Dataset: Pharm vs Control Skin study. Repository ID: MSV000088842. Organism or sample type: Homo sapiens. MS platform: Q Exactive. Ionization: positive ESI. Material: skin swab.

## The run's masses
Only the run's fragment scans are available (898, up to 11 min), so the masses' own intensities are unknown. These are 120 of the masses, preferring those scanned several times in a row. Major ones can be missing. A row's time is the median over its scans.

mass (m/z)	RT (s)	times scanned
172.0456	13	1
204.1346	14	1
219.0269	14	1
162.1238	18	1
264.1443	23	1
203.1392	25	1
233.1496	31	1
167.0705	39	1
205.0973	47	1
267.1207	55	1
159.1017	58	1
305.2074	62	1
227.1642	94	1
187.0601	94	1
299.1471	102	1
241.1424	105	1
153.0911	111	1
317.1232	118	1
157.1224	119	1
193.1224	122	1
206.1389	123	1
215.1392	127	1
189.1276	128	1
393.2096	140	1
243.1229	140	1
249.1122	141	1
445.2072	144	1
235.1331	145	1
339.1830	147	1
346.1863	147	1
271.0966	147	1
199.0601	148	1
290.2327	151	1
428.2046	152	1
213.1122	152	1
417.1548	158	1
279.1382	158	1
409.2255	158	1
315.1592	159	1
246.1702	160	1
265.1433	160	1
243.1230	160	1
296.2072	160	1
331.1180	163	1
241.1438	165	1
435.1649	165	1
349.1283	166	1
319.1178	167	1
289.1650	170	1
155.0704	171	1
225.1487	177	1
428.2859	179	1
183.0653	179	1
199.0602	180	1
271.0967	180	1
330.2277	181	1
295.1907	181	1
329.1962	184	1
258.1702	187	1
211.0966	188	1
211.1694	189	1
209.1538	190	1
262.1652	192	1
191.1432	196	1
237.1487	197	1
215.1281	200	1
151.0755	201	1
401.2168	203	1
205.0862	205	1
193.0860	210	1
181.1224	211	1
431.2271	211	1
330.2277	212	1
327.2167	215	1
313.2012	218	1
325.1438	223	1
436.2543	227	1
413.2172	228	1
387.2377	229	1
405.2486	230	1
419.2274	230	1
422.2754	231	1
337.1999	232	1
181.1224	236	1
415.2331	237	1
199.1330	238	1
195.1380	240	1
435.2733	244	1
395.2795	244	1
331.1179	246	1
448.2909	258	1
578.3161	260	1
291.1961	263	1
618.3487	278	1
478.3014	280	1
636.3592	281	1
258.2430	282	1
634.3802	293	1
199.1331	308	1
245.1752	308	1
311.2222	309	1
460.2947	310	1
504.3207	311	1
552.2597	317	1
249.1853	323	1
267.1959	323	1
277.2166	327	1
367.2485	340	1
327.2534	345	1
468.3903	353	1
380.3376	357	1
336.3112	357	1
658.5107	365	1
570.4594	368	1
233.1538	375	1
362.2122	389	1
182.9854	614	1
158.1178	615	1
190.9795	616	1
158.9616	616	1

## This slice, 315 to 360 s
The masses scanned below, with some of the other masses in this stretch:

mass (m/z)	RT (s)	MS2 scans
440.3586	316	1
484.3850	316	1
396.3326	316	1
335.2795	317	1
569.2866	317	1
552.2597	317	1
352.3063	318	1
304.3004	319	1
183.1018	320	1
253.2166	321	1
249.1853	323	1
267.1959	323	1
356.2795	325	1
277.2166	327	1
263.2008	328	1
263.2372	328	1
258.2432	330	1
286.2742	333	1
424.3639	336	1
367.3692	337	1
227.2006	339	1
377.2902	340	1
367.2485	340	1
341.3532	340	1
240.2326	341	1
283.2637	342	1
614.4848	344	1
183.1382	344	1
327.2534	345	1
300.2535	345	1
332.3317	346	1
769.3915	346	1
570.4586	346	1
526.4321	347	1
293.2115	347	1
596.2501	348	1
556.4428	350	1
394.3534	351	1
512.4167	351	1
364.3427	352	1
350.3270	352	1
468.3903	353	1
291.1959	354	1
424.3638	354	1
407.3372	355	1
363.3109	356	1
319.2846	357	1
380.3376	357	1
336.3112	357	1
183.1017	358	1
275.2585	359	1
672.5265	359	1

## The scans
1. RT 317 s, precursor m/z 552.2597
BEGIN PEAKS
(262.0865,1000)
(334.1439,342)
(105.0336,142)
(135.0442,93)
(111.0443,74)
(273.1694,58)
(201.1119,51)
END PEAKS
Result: Ranked ion formulas (unconfirmed): C31H38NO8+, score 0.78. Top candidate: [M+H]+ of C31H37NO8. If C31H38NO8+: peaks explained: 334.1439 C21H20NO3+, 273.1694 C14H25O5+, 262.0865 C17H12NO2+, 201.1119 C10H17O4+, 135.0442 C8H7O2+, 111.0443 C6H7O2+, 105.0336 C7H5O+.

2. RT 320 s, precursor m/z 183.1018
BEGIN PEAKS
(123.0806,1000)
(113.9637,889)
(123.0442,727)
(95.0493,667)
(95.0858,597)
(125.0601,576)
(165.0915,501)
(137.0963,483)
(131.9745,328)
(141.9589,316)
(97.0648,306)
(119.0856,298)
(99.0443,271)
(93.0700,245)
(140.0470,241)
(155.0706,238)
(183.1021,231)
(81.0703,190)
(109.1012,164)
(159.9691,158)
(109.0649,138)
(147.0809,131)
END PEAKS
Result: Likely formula C10H14O3 ([M+H]+, ion C10H15O3+). (p = 0.80).
Assigned peaks:
  81.0703 = C6H9+
  93.0700 = C7H9+ loss of C3H6O3
  95.0493 = C6H7O+ loss of C4H8O2
  95.0858 = C7H11+ loss of C3H4O3
  97.0648 = C6H9O+ loss of C4H6O2
  99.0443 = C5H7O2+ loss of C5H8O
  109.0649 = C7H9O+ loss of C3H6O2
  109.1012 = C8H13+ loss of C2H2O3
  119.0856 = C9H11+ loss of CH2O2 + H2O
  123.0442 = C7H7O2+ loss of C3H8O
  123.0806 = C8H11O+ loss of C2H4O2
  125.0601 = C7H9O2+ loss of C3H6O
  137.0963 = C9H13O+ loss of CH2O2
  140.0470 = C7H8O3+•
  147.0809 = C10H11O+ loss of 2 H2O
  155.0706 = C8H11O3+ loss of C2H4
  165.0915 = C10H13O2+ loss of H2O
  183.1021 = C10H15O3+ (precursor)

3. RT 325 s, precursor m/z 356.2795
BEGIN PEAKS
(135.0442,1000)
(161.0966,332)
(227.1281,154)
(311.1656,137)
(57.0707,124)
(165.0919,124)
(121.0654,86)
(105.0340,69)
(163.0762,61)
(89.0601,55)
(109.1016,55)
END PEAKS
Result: Likely formula C20H34O4 ([M+NH4]+, ion C20H38NO4+). (p = 0.73).
Assigned peaks:
  57.0707 = C4H9+
  105.0340 = C7H5O+
  109.1016 = C8H13+
  121.0654 = C8H9O+
  135.0442 = C8H7O2+
  161.0966 = C11H13O+
  163.0762 = C10H11O2+
  165.0919 = C10H13O2+
  227.1281 = C12H19O4+
Candidates for C20H34O4 [M+NH4]+, with the chance of each:
  CC(C)(C)CC(C)(C)c1ccc(OCCOCCOCCO)cc1: 0.41
  2-[2-[2-(2,6-ditert-butylphenoxy)ethoxy]ethoxy]ethanol, CC(C)(C)c1cccc(C(C)(C)C)c1OCCOCCOCCO: 0.05
  CC(C)(C)OCCOCCOCCOc1ccc(C(C)(C)C)cc1: 0.03
  something else: 0.51

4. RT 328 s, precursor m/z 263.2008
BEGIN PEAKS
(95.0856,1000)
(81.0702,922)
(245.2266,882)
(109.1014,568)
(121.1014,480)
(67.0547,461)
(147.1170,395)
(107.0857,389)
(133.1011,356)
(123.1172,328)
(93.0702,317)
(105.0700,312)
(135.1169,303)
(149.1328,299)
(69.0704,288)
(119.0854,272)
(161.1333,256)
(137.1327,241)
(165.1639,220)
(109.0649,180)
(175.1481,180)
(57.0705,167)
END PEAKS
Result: The ion is C17H27O2+. (p = 1.00). Class: Fatty Acyls.
Assigned peaks:
  57.0705 = C4H9+
  67.0547 = C5H7+
  69.0704 = C5H9+
  81.0702 = C6H9+
  93.0702 = C7H9+
  95.0856 = C7H11+
  105.0700 = C8H9+
  107.0857 = C8H11+
  109.0649 = C7H9O+
  109.1014 = C8H13+
  119.0854 = C9H11+
  121.1014 = C9H13+
  123.1172 = C9H15+
  133.1011 = C10H13+
  135.1169 = C10H15+
  137.1327 = C10H17+
  147.1170 = C11H15+
  149.1328 = C11H17+
  161.1333 = C12H17+
  165.1639 = C12H21+ loss of C5H6O2
  175.1481 = C13H19+ loss of C4H8O2

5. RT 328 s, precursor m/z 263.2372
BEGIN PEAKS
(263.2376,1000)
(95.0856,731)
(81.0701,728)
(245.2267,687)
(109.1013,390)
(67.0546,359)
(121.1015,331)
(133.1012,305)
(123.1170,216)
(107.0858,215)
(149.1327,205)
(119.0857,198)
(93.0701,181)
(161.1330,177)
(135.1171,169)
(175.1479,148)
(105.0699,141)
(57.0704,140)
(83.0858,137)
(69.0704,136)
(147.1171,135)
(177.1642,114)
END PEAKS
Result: The ion is C18H31O+. (p = 1.00).
Assigned peaks:
  57.0704 = C4H9+
  67.0546 = C5H7+
  69.0704 = C5H9+
  81.0701 = C6H9+
  83.0858 = C6H11+
  93.0701 = C7H9+
  95.0856 = C7H11+
  105.0699 = C8H9+
  107.0858 = C8H11+
  109.1013 = C8H13+
  119.0857 = C9H11+
  121.1015 = C9H13+
  123.1170 = C9H15+
  133.1012 = C10H13+
  135.1171 = C10H15+
  147.1171 = C11H15+
  149.1327 = C11H17+
  161.1330 = C12H17+
  175.1479 = C13H19+ loss of C5H12O
  177.1642 = C13H21+ loss of C5H10O
  245.2267 = C18H29+ loss of H2O
  263.2376 = C18H31O+ (precursor)

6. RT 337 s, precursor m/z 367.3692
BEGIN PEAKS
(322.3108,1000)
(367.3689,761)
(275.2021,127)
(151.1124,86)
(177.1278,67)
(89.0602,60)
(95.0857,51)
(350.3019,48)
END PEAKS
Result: Tentative composition C23H47N2O+. A better scan would help confirm this. (p = 0.65).
Assigned peaks:
  95.0857 = C7H11+
  151.1124 = C10H15O+
  177.1278 = C12H17O+
  322.3108 = C21H40NO+ loss of C2H7N
  367.3689 = C23H47N2O+ (precursor)
Candidates for C23H46N2O [M+H]+, with the chance of each:
  N-[3-(dimethylamino)propyl]octadec-9-enamide, CCCCCCCCC=CCCCCCCCC(=O)NCCCN(C)C: 0.29
  something else: 0.71

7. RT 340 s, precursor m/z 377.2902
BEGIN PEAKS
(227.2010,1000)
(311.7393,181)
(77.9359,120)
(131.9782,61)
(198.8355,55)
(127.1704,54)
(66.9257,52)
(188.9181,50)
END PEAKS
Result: Tentative composition C20H41O6+. (p = 0.69).
Assigned peaks:
  227.2010 = C14H27O2+
Candidates for C20H40O6 [M+H]+, with the chance of each:
  2-[2-[2-(2-hydroxyethoxy)ethoxy]ethoxy]ethyl dodecanoate, CCCCCCCCCCCC(=O)OCCOCCOCCOCCO: 0.42
  something else: 0.58

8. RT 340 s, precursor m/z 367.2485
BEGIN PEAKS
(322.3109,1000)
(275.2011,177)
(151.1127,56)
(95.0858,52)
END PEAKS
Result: The ion is C21H35O5+. A better scan would help confirm this. Much of the strong signal is not assigned to this ion.

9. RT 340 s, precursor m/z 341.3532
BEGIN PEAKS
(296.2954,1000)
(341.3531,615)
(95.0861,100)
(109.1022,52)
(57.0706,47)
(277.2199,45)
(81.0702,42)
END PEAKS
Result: [M+H]+ of C21H44N2O; a weak lead is N-[3-(dimethylamino)propyl]hexadecanamide, CCCCCCCCCCCCCCCC(=O)NCCCN(C)C or something close to it. (p = 0.67). Class: Fatty Acyls.
Assigned peaks:
  57.0706 = C4H9+
  81.0702 = C6H9+
  95.0861 = C7H11+
  109.1022 = C8H13+
  296.2954 = C19H38NO+ loss of C2H7N
  341.3531 = C21H45N2O+ (precursor)

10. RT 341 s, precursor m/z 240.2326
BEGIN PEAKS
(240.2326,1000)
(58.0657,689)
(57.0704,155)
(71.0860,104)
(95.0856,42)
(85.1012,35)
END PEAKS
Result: Likely formula C15H29NO ([M+H]+, ion C15H30NO+). (p = 0.78).
Assigned peaks:
  57.0704 = C4H9+
  58.0657 = C3H8N+
  71.0860 = C5H11+
  85.1012 = C6H13+
  95.0856 = C7H11+
  240.2326 = C15H30NO+ (precursor)

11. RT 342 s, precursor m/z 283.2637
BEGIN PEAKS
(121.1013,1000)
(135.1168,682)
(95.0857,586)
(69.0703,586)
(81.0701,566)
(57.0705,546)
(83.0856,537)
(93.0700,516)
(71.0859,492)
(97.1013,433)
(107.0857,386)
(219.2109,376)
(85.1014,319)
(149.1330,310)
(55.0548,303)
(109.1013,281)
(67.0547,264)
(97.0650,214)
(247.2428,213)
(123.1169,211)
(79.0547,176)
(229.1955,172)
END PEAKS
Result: Likely formula C18H34O2 ([M+H]+, ion C18H35O2+). (p = 0.79).
Assigned peaks:
  55.0548 = C4H7+
  57.0705 = C4H9+
  67.0547 = C5H7+
  69.0703 = C5H9+
  71.0859 = C5H11+
  79.0547 = C6H7+
  81.0701 = C6H9+
  83.0856 = C6H11+
  85.1014 = C6H13+
  93.0700 = C7H9+
  95.0857 = C7H11+
  97.0650 = C6H9O+
  97.1013 = C7H13+
  107.0857 = C8H11+
  109.1013 = C8H13+
  121.1013 = C9H13+
  123.1169 = C9H15+
  135.1168 = C10H15+
  149.1330 = C11H17+
  219.2109 = C16H27+
  247.2428 = C18H31+ loss of 2 H2O

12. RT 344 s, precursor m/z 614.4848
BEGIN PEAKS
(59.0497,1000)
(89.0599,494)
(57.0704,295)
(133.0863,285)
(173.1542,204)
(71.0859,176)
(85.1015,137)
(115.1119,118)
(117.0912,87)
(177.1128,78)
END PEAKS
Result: [M+NH4]+ of C31H64O10; a weak lead is CCCCCCCCCCCCCOCCOCCOCCOCCOCCOCCOCCOCCOCCO or something close to it. (p = 0.52). Class: Organooxygen compounds.
Assigned peaks:
  57.0704 = C4H9+
  59.0497 = C3H7O+
  71.0859 = C5H11+
  85.1015 = C6H13+
  89.0599 = C4H9O2+
  115.1119 = C7H15O+
  117.0912 = C6H13O2+
  133.0863 = C6H13O3+
  173.1542 = C10H21O2+
  177.1128 = C8H17O4+
Candidates for C31H64O10 [M+NH4]+, with the chance of each:
  CCCCCCCCCCCCCOCCOCCOCCOCCOCCOCCOCCOCCOCCO: 0.09
  CCCCCCCCCCOCC(C)OCC(C)OCC(C)OCCOCCOCCOCCOCCOCCO: 0.07
  CCCCCCCOCC(C)OCC(C)OCC(C)OCC(C)OCC(C)OCC(C)OCCOCCOCCO (in silico): 0.05
  something else: 0.79

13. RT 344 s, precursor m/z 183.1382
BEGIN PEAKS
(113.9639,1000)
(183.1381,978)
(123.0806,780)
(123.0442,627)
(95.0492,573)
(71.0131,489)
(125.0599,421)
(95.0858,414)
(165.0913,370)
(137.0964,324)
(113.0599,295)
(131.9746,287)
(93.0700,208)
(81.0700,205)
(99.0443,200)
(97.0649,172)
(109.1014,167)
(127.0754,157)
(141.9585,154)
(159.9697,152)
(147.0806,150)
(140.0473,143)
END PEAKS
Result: Likely formula C11H18O2 ([M+H]+, ion C11H19O2+). (p = 0.76).
Assigned peaks:
  71.0131 = C3H3O2+
  81.0700 = C6H9+
  93.0700 = C7H9+ loss of C4H10O2
  95.0492 = C6H7O+ loss of C5H12O
  95.0858 = C7H11+ loss of C4H8O2
  97.0649 = C6H9O+ loss of C5H10O
  99.0443 = C5H7O2+ loss of C6H12
  109.1014 = C8H13+ loss of C3H6O2
  113.0599 = C6H9O2+ loss of C5H10
  123.0806 = C8H11O+ loss of C3H8O
  125.0599 = C7H9O2+ loss of C4H10
  127.0754 = C7H11O2+ loss of C4H8
  137.0964 = C9H13O+ loss of C2H6O
  183.1381 = C11H19O2+ (precursor)

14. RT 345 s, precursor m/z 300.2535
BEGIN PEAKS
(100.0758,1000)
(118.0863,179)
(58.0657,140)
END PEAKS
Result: Likely formula C17H33NO3 ([M+H]+, ion C17H34NO3+). (p = 0.85). Class: Fatty Acyls.
Assigned peaks:
  58.0657 = C3H8N+
  100.0758 = C5H10NO+
  118.0863 = C5H12NO2+

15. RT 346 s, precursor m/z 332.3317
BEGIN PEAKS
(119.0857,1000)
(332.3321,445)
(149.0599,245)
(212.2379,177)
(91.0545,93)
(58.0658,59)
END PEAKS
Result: Likely dodecyl-[(4-ethylphenyl)methyl]-dimethylazanium, CCCCCCCCCCCC[N+](C)(C)Cc1ccc(CC)cc1 or a close isomer (C23H42N, [M]+). (p = 0.75).
Assigned peaks:
  58.0658 = C3H8N+
  91.0545 = C7H7+
  119.0857 = C9H11+
  212.2379 = C14H30N+
  332.3321 = C23H42N+ (precursor)

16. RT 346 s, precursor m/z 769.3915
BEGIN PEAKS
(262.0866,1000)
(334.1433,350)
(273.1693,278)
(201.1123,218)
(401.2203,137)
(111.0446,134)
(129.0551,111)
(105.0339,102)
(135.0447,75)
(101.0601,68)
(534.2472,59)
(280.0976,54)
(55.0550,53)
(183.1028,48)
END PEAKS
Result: Low-mass fragments fit 129.0551 C6H9O3+, 111.0446 C6H7O2+, 101.0601 C5H9O2+.

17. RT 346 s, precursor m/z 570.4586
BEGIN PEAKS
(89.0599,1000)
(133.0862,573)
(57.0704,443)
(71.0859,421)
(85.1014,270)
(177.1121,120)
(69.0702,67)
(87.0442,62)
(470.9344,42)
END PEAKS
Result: [M+NH4]+ of C29H60O9; a weak lead is CCCCCCCCCCCCCOCCOCCOCCOCCOCCOCCOCCOCCO or something close to it. (p = 0.55). Class: Organooxygen compounds.
Assigned peaks:
  57.0704 = C4H9+
  69.0702 = C5H9+
  71.0859 = C5H11+
  85.1014 = C6H13+
  87.0442 = C4H7O2+
  89.0599 = C4H9O2+
  133.0862 = C6H13O3+
  177.1121 = C8H17O4+

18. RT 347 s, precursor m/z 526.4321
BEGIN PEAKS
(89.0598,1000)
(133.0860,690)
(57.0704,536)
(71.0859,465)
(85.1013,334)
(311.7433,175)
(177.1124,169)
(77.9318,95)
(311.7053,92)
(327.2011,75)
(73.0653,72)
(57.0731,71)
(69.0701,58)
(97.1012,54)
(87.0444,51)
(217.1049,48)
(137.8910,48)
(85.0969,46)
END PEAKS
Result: [M+NH4]+ of C27H56O8; a weak lead is CCCCCCCCCCCCCOCCOCCOCCOCCOCCOCCOCCO or something close to it. (p = 0.67). Class: Organooxygen compounds.
Assigned peaks:
  57.0704 = C4H9+
  69.0701 = C5H9+
  71.0859 = C5H11+
  73.0653 = C4H9O+
  85.1013 = C6H13+
  87.0444 = C4H7O2+
  97.1012 = C7H13+
  327.2011 = C14H31O8+

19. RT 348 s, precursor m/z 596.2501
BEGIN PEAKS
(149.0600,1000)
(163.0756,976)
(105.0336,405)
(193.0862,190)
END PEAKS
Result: Likely formula C32H34O10 ([M+NH4]+, ion C32H38NO10+). (p = 0.90).
Assigned peaks:
  105.0336 = C7H5O+
  149.0600 = C9H9O2+
  163.0756 = C10H11O2+
  193.0862 = C11H13O3+

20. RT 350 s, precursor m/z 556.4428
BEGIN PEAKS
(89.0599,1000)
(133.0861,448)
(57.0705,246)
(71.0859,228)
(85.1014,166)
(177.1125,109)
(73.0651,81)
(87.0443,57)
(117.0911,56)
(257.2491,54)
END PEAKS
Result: Likely Octaethylene glycol monododecyl ether, CCCCCCCCCCCCOCCOCCOCCOCCOCCOCCOCCOCCO or a close isomer (C28H58O9, [M+NH4]+). (p = 0.74).
Assigned peaks:
  57.0705 = C4H9+
  71.0859 = C5H11+
  73.0651 = C4H9O+
  85.1014 = C6H13+
  87.0443 = C4H7O2+
  89.0599 = C4H9O2+
  117.0911 = C6H13O2+
  133.0861 = C6H13O3+
  177.1125 = C8H17O4+

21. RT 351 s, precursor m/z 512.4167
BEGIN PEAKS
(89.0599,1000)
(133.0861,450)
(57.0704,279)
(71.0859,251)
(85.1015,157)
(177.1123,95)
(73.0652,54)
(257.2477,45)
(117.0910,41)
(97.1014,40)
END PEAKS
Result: [M+NH4]+ of C26H54O8; a weak lead is Dodecylheptaglycol, CCCCCCCCCCCCOCCOCCOCCOCCOCCOCCOCCO or something close to it. (p = 0.54). Class: Organooxygen compounds.
Assigned peaks:
  57.0704 = C4H9+
  71.0859 = C5H11+
  73.0652 = C4H9O+
  85.1015 = C6H13+
  89.0599 = C4H9O2+
  97.1014 = C7H13+
  117.0910 = C6H13O2+
  133.0861 = C6H13O3+
  177.1123 = C8H17O4+
  257.2477 = C16H33O2+

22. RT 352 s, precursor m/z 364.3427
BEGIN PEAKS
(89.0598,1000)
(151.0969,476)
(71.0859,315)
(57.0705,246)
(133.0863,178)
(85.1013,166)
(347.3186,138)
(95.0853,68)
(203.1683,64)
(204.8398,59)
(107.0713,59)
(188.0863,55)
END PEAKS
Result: [M+NH4]+ of C20H42O4; a weak lead is 2-[2-(2-tetradecoxyethoxy)ethoxy]ethanol, CCCCCCCCCCCCCCOCCOCCOCCO or something close to it. (p = 0.52). Class: Organooxygen compounds.
Assigned peaks:
  57.0705 = C4H9+
  71.0859 = C5H11+
  85.1013 = C6H13+
  95.0853 = C7H11+
  107.0713 = C4H11O3+
  151.0969 = C6H15O4+
Candidates for C20H42O4 [M+NH4]+, with the chance of each:
  2-[2-(2-tetradecoxyethoxy)ethoxy]ethanol, CCCCCCCCCCCCCCOCCOCCOCCO: 0.41
  something else: 0.59

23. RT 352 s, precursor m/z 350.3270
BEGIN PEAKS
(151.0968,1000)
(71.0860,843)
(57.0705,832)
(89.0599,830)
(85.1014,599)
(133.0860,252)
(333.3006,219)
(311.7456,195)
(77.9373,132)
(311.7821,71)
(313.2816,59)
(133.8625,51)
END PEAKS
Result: [M+NH4]+ of C19H40O4; a weak lead is 2-[2-(2-tridecoxyethoxy)ethoxy]ethanol, CCCCCCCCCCCCCOCCOCCOCCO or something close to it. (p = 0.57). Class: Organooxygen compounds.
Assigned peaks:
  57.0705 = C4H9+
  71.0860 = C5H11+
  85.1014 = C6H13+
  151.0968 = C6H15O4+
  333.3006 = C19H41O4+ loss of NH3

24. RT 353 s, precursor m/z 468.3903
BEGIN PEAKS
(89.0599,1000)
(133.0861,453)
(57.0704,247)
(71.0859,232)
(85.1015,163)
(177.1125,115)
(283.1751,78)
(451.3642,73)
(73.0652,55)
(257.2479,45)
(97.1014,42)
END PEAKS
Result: [M+NH4]+ of C24H50O7; a weak lead is Hexaethylene glycol monododecyl ether, CCCCCCCCCCCCOCCOCCOCCOCCOCCOCCO or something close to it. (p = 0.57). Class: Organooxygen compounds.
Assigned peaks:
  57.0704 = C4H9+
  71.0859 = C5H11+
  73.0652 = C4H9O+
  85.1015 = C6H13+
  97.1014 = C7H13+
  257.2479 = C16H33O2+
  283.1751 = C12H27O7+
  451.3642 = C24H51O7+ loss of NH3

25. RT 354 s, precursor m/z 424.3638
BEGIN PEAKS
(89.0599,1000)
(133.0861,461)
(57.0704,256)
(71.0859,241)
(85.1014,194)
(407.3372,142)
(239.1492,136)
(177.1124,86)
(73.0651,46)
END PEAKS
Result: [M+NH4]+ of C22H46O6; a weak lead is Laureth-5, CCCCCCCCCCCCOCCOCCOCCOCCOCCO or something close to it. (p = 0.69). Class: Organooxygen compounds.
Assigned peaks:
  57.0704 = C4H9+
  71.0859 = C5H11+
  73.0651 = C4H9O+
  85.1014 = C6H13+
  239.1492 = C10H23O6+
  407.3372 = C22H47O6+ loss of NH3

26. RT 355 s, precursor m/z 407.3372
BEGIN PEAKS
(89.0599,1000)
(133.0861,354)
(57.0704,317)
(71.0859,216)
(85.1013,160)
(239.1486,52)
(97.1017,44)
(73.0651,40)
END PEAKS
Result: Appears at about the same time as scan 25, and the two masses fit one molecule, C22H46O6, as [M+NH4]+ there and [M+H]+ here. Level 2: Laureth-5 | C22H46O6 | [M+H]+ | C(COCCOCCOCCCCCCCCCCCC)OCCOCCO Chain, branch and double-bond positions are not determined.
Assigned peaks:
  57.0704 = C4H9+
  71.0859 = C5H11+
  73.0651 = C4H9O+
  85.1013 = C6H13+
  97.1017 = C7H13+
  239.1486 = C10H23O6+

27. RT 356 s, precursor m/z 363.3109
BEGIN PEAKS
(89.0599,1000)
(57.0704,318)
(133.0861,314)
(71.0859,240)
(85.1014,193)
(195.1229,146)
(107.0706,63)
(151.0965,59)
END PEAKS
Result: Putatively 3,6,9,12-Tetraoxatetracosan-1-ol (C20H42O5, [M+H]+): CCCCCCCCCCCCOCCOCCOCCOCCO Branching and double-bond position are not determined by this spectrum.
Assigned peaks:
  57.0704 = C4H9+
  71.0859 = C5H11+
  85.1014 = C6H13+
  107.0706 = C4H11O3+
  151.0965 = C6H15O4+
  195.1229 = C8H19O5+

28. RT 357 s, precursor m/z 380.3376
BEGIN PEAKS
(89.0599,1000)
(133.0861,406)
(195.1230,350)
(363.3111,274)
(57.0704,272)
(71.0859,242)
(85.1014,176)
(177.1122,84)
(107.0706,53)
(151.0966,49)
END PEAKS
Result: Appears at about the same time as scan 27, and together they fit one molecule, C20H42O5, as [M+H]+ there and [M+NH4]+ here. Likely 3,6,9,12-Tetraoxatetracosan-1-ol, CCCCCCCCCCCCOCCOCCOCCOCCO or a close isomer (C20H42O5, [M+NH4]+). (p = 0.80). Class: Organooxygen compounds.
Assigned peaks:
  57.0704 = C4H9+
  71.0859 = C5H11+
  85.1014 = C6H13+
  107.0706 = C4H11O3+
  151.0966 = C6H15O4+
  195.1230 = C8H19O5+
  363.3111 = C20H43O5+ loss of NH3

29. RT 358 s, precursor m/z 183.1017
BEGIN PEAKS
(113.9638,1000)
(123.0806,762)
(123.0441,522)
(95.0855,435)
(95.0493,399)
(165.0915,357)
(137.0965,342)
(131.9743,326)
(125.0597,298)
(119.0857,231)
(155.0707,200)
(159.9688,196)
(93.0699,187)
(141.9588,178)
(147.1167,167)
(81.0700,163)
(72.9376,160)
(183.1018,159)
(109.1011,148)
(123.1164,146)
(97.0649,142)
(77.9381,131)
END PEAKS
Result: Likely formula C10H14O3 ([M+H]+, ion C10H15O3+). (p = 0.80).
Assigned peaks:
  81.0700 = C6H9+
  93.0699 = C7H9+ loss of C3H6O3
  95.0493 = C6H7O+ loss of C4H8O2
  95.0855 = C7H11+ loss of C3H4O3
  97.0649 = C6H9O+ loss of C4H6O2
  109.1011 = C8H13+ loss of C2H2O3
  119.0857 = C9H11+ loss of CH2O2 + H2O
  123.0441 = C7H7O2+ loss of C3H8O
  123.0806 = C8H11O+ loss of C2H4O2
  125.0597 = C7H9O2+ loss of C3H6O
  137.0965 = C9H13O+ loss of CH2O2
  155.0707 = C8H11O3+ loss of C2H4
  165.0915 = C10H13O2+ loss of H2O
  183.1018 = C10H15O3+ (precursor)

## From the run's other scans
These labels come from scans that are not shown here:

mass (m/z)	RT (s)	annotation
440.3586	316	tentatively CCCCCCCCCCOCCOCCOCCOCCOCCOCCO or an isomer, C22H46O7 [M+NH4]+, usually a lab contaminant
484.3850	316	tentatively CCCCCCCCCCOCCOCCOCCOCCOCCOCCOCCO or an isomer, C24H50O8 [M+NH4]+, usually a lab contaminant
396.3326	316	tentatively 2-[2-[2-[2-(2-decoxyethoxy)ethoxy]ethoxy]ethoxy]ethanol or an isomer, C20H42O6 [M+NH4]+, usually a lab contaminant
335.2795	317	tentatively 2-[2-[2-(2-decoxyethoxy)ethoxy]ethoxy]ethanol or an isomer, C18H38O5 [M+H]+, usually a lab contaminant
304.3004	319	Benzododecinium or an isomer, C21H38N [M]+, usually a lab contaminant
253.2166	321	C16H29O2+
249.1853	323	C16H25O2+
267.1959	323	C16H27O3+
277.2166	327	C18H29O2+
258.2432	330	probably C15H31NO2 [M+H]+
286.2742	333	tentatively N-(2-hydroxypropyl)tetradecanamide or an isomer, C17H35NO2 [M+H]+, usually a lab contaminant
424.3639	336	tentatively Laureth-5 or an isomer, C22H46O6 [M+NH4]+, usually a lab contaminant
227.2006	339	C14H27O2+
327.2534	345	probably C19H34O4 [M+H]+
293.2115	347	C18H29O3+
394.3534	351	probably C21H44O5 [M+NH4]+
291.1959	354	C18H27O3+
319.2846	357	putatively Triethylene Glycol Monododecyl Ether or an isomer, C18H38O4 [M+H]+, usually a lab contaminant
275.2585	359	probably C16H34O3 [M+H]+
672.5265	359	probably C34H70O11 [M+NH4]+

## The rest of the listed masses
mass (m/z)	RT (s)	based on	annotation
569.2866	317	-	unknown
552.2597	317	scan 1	unknown
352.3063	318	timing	probably [M+NH4]+ of the molecule that gives 335.2795 (C18H38O5), usually a lab contaminant
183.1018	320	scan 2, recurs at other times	probably C10H14O3 [M+H]+ (perhaps background, or a peak's tail)
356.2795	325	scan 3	probably C20H34O4 [M+NH4]+
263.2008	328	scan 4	C17H27O2+
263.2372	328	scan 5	C18H31O+
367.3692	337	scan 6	tentatively C23H47N2O+
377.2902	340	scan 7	tentatively C20H41O6+
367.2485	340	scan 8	probably C21H35O5+ (the spectrum may be mixed)
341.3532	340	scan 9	tentatively N-[3-(dimethylamino)propyl]hexadecanamide or an isomer, C21H44N2O [M+H]+, usually a lab contaminant
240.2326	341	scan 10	probably C15H29NO [M+H]+
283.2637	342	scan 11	probably C18H34O2 [M+H]+
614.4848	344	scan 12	tentatively CCCCCCCCCCCCCOCCOCCOCCOCCOCCOCCOCCOCCOCCO or an isomer, C31H64O10 [M+NH4]+, usually a lab contaminant
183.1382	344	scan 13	probably C11H18O2 [M+H]+
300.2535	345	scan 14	probably C17H33NO3 [M+H]+
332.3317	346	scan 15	likely dodecyl-[(4-ethylphenyl)methyl]-dimethylazanium or an isomer, C23H42N [M]+, usually a lab contaminant
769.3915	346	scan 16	unknown
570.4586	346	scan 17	tentatively CCCCCCCCCCCCCOCCOCCOCCOCCOCCOCCOCCOCCO or an isomer, C29H60O9 [M+NH4]+, usually a lab contaminant
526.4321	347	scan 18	tentatively CCCCCCCCCCCCCOCCOCCOCCOCCOCCOCCOCCO or an isomer, C27H56O8 [M+NH4]+, usually a lab contaminant
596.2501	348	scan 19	probably C32H34O10 [M+NH4]+
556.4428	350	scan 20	likely Octaethylene glycol monododecyl ether or an isomer, C28H58O9 [M+NH4]+, usually a lab contaminant
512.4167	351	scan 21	tentatively Dodecylheptaglycol or an isomer, C26H54O8 [M+NH4]+, usually a lab contaminant
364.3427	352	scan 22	tentatively 2-[2-(2-tetradecoxyethoxy)ethoxy]ethanol or an isomer, C20H42O4 [M+NH4]+, usually a lab contaminant
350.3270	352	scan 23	tentatively 2-[2-(2-tridecoxyethoxy)ethoxy]ethanol or an isomer, C19H40O4 [M+NH4]+, usually a lab contaminant
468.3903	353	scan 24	tentatively Hexaethylene glycol monododecyl ether or an isomer, C24H50O7 [M+NH4]+, usually a lab contaminant
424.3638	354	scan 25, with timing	probably [M+NH4]+ of the molecule that gives 407.3372 (putatively Laureth-5 or an isomer), usually a lab contaminant
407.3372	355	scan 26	putatively Laureth-5 or an isomer, C22H46O6 [M+H]+, usually a lab contaminant
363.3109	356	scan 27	putatively 3,6,9,12-Tetraoxatetracosan-1-ol or an isomer, C20H42O5 [M+H]+, usually a lab contaminant
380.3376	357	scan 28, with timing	probably [M+NH4]+ of the molecule that gives 363.3109 (putatively 3,6,9,12-Tetraoxatetracosan-1-ol or an isomer), usually a lab contaminant
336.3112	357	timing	probably [M+NH4]+ of the molecule that gives 319.2846 (putatively Triethylene Glycol Monododecyl Ether or an isomer), usually a lab contaminant
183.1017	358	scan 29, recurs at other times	probably C10H14O3 [M+H]+ (perhaps background, or a peak's tail)

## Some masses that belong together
- At 317 s, 2 masses probably come from one molecule, tentatively 2-[2-[2-(2-decoxyethoxy)ethoxy]ethoxy]ethanol or an isomer (C18H38O5), usually a lab contaminant: 335.2795 [M+H]+ and 352.3063 [M+NH4]+.
- At 355 s, 2 masses probably come from one molecule, putatively Laureth-5 or an isomer (C22H46O6), usually a lab contaminant: 407.3372 [M+H]+ and 424.3638 [M+NH4]+.
- At 356 s, 2 masses probably come from one molecule, putatively 3,6,9,12-Tetraoxatetracosan-1-ol or an isomer (C20H42O5), usually a lab contaminant: 363.3109 [M+H]+ and 380.3376 [M+NH4]+.
- At 357 s, 2 masses probably come from one molecule, putatively Triethylene Glycol Monododecyl Ether or an isomer (C18H38O4), usually a lab contaminant: 319.2846 [M+H]+ and 336.3112 [M+NH4]+.